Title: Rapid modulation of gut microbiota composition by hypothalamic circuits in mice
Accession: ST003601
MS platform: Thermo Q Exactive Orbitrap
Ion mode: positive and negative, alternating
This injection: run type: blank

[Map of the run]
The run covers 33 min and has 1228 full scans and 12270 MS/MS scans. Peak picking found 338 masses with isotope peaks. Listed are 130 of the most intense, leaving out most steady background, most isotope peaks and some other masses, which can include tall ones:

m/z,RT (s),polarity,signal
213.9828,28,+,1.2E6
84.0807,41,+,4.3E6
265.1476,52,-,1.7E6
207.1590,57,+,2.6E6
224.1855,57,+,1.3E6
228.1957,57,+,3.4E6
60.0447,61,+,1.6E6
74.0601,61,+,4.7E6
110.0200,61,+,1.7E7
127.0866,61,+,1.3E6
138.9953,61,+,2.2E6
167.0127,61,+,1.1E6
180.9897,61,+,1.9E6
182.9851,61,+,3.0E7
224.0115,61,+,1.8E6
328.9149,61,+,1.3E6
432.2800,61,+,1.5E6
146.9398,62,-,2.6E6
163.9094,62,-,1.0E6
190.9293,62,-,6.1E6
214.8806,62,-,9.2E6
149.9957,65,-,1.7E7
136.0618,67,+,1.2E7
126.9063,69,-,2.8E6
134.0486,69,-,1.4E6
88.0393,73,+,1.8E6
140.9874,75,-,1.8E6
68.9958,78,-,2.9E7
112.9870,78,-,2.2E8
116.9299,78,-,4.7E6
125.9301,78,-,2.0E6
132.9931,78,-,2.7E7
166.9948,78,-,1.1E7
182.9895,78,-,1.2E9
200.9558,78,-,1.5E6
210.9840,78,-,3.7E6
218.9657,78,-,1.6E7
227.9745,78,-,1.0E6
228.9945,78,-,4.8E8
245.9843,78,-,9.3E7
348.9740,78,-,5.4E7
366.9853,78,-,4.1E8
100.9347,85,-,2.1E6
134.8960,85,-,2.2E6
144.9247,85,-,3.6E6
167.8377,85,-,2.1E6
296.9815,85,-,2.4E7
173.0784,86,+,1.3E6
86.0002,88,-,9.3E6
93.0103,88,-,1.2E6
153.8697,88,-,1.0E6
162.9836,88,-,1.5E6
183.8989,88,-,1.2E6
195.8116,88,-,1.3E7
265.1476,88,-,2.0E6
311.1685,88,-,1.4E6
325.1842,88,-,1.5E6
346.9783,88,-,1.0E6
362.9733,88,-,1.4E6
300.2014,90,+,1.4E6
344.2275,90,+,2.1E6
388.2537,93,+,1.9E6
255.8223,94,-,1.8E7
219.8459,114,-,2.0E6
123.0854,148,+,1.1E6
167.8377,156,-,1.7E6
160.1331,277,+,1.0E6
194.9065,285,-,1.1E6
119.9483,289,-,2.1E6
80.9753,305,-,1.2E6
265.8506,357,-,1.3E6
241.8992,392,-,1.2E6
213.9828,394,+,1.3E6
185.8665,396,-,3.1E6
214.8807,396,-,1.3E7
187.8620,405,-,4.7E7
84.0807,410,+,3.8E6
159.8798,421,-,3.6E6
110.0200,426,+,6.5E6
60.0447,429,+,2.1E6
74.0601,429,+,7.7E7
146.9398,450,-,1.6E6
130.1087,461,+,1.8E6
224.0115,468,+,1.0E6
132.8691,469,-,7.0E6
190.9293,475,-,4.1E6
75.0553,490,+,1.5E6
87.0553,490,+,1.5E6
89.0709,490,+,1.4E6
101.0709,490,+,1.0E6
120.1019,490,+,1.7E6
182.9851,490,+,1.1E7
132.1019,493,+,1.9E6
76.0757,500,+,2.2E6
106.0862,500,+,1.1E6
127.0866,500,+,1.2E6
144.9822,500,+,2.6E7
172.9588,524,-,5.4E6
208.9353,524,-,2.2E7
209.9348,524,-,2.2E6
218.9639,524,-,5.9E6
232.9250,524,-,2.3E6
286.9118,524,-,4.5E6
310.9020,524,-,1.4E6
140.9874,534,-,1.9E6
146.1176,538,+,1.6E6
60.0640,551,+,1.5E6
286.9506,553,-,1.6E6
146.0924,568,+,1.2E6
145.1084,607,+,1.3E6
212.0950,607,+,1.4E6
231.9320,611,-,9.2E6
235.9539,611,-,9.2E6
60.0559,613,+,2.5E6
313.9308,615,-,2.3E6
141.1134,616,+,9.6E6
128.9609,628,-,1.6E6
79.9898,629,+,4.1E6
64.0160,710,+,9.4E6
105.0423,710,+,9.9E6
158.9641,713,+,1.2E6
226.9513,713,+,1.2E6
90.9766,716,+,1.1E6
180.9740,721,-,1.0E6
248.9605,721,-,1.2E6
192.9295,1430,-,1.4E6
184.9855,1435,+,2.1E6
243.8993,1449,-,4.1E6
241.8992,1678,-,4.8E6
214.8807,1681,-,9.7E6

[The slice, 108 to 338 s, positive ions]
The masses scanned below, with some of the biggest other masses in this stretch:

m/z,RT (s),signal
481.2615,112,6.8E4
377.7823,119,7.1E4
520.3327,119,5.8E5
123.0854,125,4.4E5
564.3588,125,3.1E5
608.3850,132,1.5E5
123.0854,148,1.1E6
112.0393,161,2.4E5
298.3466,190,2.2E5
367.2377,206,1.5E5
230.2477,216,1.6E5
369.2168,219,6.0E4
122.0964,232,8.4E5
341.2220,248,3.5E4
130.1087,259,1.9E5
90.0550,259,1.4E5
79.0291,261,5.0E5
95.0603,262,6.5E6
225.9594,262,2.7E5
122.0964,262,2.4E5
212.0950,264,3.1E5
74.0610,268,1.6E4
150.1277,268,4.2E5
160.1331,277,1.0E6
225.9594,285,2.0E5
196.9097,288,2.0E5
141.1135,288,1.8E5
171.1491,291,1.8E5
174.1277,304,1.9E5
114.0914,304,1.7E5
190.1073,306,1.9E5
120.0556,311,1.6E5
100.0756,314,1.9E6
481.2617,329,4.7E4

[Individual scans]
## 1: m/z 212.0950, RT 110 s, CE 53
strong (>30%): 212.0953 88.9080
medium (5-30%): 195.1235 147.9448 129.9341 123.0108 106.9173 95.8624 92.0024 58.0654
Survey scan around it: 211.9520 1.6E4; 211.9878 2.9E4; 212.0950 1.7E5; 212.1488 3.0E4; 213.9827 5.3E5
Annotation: Ion formula C7H18NO4S+; adduct and structure open.

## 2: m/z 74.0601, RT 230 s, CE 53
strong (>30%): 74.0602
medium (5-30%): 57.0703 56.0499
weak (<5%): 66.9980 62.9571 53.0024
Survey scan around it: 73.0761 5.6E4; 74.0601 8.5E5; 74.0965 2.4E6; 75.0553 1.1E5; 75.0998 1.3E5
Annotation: Mass differences fit H2O to 56.0499. Ion formula C3H8NO+; adduct and structure open. The spectrum may be mixed.

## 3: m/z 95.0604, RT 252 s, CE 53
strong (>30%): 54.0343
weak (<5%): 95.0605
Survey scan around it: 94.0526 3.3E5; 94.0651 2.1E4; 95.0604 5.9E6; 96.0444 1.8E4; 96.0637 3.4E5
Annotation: Ion formula C5H7N2+; adduct and structure open. Estimated probability 1.00.

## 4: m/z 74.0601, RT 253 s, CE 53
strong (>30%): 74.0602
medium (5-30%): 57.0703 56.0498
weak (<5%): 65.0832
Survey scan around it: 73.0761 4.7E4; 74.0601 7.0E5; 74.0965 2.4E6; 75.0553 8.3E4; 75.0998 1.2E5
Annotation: Mass differences fit H2O to 56.0498. Tentative composition C3H8NO+. The spectrum may be mixed.

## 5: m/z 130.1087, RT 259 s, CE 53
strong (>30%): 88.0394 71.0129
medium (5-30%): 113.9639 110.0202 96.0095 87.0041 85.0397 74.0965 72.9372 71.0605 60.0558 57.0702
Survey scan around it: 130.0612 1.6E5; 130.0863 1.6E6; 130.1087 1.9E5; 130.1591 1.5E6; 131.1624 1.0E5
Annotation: Ion C4H12N5+, likely [M+H]+ of C4H11N5; structure open. Much of the strong signal is not assigned to this ion. The spectrum may be mixed.

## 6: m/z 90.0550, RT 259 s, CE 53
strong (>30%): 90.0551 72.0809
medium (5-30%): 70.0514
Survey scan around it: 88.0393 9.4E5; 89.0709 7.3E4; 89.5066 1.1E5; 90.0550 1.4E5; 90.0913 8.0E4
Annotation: Ion formula C3H8NO2+; adduct and structure open. A better scan would help confirm this.

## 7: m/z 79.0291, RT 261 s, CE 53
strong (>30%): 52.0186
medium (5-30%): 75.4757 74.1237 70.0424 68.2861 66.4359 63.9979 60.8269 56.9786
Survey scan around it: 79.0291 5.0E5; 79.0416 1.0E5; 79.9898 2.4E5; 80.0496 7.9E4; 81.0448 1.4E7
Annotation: Mass differences fit HCN to 52.0186. Ion C4H3N2+, likely [M+H]+ of C4H2N2; structure open. Estimated probability 0.93.
Candidates for C4H2N2 [M+H]+, with the chance of each: 0.37 fumaronitrile, N#CC=CC#N; 0.63 not listed

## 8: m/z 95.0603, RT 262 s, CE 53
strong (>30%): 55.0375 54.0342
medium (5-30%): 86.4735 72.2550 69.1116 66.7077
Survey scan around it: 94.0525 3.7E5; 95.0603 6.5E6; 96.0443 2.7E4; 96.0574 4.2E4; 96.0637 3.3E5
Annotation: Ion formula C5H7N2+; adduct and structure open. Much of the strong signal is not assigned to this ion.

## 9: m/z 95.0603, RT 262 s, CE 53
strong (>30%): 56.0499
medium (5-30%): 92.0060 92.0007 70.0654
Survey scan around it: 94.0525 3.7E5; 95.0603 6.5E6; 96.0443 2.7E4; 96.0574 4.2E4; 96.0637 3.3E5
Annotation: Ion formula C5H7N2+; adduct and structure open. Estimated probability 0.99.

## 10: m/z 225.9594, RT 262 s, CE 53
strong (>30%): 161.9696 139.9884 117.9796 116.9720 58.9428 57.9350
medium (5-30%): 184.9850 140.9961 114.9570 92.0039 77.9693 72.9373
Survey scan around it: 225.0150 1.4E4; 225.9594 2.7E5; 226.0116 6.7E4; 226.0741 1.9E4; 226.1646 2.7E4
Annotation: Reads as inorganic or metal-containing ion. Estimated probability 0.80.

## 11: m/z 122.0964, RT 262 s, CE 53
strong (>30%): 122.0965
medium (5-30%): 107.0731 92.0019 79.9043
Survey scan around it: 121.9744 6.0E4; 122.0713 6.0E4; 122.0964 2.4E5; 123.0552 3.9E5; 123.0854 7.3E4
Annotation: Ion C8H12N+, likely [M+H]+ of C8H11N; structure open.

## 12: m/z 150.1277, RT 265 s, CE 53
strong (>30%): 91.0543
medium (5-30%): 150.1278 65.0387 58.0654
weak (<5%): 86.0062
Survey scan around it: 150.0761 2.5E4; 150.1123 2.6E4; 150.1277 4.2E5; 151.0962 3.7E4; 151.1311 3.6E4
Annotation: Assigned product ions: 91.0543 C7H7+, 65.0387 C5H5+, 58.0654 C3H8N+. Ion formula C10H16N+; adduct and structure open. Estimated probability 1.00. Class: Benzene and substituted derivatives.

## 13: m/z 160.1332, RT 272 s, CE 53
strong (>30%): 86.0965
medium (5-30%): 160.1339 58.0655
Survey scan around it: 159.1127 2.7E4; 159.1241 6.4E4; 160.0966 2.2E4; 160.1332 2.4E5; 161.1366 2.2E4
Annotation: Assigned ions: 86.0965 C5H12N+, 58.0655 C3H8N+. Ion formula C8H18NO2+; adduct and structure open. Estimated probability 1.00.

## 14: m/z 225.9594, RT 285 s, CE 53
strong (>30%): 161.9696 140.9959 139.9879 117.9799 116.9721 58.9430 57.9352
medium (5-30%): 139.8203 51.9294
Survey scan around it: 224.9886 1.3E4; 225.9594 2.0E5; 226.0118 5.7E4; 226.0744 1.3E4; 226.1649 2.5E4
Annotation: Reads as inorganic or metal-containing ion. Estimated probability 0.80.

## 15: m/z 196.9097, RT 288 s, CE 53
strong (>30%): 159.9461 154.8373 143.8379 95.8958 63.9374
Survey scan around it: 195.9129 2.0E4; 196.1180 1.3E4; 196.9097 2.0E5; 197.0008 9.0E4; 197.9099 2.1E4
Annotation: Reads as inorganic or metal-containing ion. Estimated probability 0.65.

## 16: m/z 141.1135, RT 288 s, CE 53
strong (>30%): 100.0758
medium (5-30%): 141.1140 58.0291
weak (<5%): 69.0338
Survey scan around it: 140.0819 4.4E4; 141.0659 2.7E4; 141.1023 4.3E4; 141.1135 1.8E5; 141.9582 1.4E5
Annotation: Tentative composition C6H13N4+.

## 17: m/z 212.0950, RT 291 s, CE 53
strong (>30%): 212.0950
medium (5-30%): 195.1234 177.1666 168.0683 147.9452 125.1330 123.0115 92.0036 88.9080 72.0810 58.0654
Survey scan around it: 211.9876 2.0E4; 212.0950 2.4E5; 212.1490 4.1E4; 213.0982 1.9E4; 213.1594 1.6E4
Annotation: Peaks explained: 123.0115 C3H7O3S+, 72.0810 C4H10N+, 58.0654 C3H8N+. Ion formula C7H18NO4S+; adduct and structure open.

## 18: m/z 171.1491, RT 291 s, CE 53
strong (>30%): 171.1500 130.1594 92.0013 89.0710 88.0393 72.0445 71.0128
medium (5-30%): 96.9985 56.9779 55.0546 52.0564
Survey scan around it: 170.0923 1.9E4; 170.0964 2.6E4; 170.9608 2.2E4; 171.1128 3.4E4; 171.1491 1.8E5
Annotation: Tentative composition C9H19N2O+. The call may need more than this one scan.

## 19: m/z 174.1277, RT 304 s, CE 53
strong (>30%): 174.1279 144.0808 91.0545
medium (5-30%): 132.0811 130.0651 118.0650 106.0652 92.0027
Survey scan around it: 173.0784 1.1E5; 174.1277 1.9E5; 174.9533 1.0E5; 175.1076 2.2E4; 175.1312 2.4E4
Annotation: Fragment formulas: 144.0808 C10H10N+, 91.0545 C7H7+. Ion formula C12H16N+; adduct and structure open. Estimated probability 1.00.

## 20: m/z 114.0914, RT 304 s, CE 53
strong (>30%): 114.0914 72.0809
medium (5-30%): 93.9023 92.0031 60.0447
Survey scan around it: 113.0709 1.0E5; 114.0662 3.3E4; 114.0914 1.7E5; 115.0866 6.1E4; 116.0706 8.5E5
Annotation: Ion formula C6H12NO+; adduct and structure open. Estimated probability 0.99.
Candidates for C6H11NO [M+H]+, with the chance of each: 0.05 1-(2,3-dimethylaziridin-1-yl)ethanone, CC(=O)N1C(C)C1C; 0.05 N-acetylpyrrolidine, CC(=O)N1CCCC1; 0.90 not listed

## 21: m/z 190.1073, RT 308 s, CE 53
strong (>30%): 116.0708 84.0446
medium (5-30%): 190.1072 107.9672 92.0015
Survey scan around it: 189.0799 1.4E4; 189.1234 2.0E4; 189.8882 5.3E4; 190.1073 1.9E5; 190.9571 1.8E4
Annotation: Ion formula C8H16NO4+; adduct and structure open. Estimated probability 0.95.

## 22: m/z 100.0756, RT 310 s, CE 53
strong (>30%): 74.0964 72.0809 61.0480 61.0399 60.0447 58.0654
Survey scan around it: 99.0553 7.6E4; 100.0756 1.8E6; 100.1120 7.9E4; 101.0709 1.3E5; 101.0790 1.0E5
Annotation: Peaks explained: 72.0809 C4H10N+, 60.0447 C2H6NO+, 58.0654 C3H8N+. Ion formula C5H10NO+; adduct and structure open. Estimated probability 0.99.

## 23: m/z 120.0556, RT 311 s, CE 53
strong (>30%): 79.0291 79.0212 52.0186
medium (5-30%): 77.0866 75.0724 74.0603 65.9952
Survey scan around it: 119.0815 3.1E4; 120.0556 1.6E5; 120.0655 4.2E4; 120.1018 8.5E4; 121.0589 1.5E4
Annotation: Peaks explained: 79.0291 C4H3N2+, 52.0186 C3H2N+. Ion formula C6H6N3+; adduct and structure open. Estimated probability 0.98.

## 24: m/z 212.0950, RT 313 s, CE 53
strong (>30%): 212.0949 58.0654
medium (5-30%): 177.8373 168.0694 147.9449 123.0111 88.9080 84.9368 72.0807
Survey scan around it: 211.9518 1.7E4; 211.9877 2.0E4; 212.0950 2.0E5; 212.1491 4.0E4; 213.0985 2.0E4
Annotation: Ion formula C7H18NO4S+; adduct and structure open. Estimated probability 0.90. Class: Organic sulfonic acids and derivatives.
Candidates for C7H17NO4S [M+H]+, with the chance of each: 0.59 C[N+](C)(CCO)CCCS(=O)(=O)[O-]; 0.41 not listed

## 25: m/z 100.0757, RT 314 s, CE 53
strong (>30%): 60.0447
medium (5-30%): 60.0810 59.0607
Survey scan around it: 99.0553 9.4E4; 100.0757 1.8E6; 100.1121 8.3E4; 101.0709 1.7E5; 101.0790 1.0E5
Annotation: Ion formula C5H10NO+; adduct and structure open. Estimated probability 1.00.

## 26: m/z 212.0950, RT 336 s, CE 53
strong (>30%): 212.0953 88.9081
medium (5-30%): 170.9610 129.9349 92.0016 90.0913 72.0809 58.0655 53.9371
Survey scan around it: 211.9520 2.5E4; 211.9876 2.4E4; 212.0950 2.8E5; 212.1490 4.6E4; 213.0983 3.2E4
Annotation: Ion formula C7H18NO4S+; adduct and structure open.

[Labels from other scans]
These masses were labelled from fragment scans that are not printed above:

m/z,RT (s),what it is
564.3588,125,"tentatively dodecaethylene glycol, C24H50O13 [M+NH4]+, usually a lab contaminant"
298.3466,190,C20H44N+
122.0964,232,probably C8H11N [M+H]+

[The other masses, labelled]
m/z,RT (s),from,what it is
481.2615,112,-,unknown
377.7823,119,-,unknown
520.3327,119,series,"likely a PEG-type polymer or detergent, in a series 44.026 Da apart in neutral mass"
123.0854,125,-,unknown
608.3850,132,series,"likely a PEG-type polymer or detergent, in a series 44.026 Da apart in neutral mass"
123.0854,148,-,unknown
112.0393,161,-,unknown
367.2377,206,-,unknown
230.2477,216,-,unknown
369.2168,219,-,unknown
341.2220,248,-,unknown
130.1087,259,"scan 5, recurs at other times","probably C4H11N5 [M+H]+ (the spectrum may be mixed) (perhaps background, or a peak's tail)"
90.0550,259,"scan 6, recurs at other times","probably C3H8NO2+ (perhaps background, or a peak's tail)"
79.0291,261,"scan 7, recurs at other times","probably C4H2N2 [M+H]+ (perhaps background, or a peak's tail)"
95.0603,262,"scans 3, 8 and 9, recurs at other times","C5H7N2+ (perhaps background, or a peak's tail)"
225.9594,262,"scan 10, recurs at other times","probably an inorganic or metal-containing ion (perhaps background, or a peak's tail)"
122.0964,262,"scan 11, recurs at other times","probably C8H11N [M+H]+ (perhaps background, or a peak's tail)"
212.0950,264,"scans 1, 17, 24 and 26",probably C7H18NO4S+
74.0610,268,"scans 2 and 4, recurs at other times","probably C3H8NO+ (the spectrum may be mixed) (perhaps background, or a peak's tail)"
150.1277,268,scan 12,C10H16N+
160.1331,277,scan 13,C8H18NO2+
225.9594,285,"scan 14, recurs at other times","probably an inorganic or metal-containing ion (perhaps background, or a peak's tail)"
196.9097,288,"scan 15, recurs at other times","probably an inorganic or metal-containing ion (perhaps background, or a peak's tail)"
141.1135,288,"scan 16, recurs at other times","tentatively C6H13N4+ (perhaps background, or a peak's tail)"
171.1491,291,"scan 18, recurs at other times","tentatively C9H19N2O+ (perhaps background, or a peak's tail)"
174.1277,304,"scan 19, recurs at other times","C12H16N+ (perhaps background, or a peak's tail)"
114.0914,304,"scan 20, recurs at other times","C6H12NO+ (perhaps background, or a peak's tail)"
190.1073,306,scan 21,C8H16NO4+
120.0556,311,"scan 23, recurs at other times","C6H6N3+ (perhaps background, or a peak's tail)"
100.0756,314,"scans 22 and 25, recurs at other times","C5H10NO+ (perhaps background, or a peak's tail)"
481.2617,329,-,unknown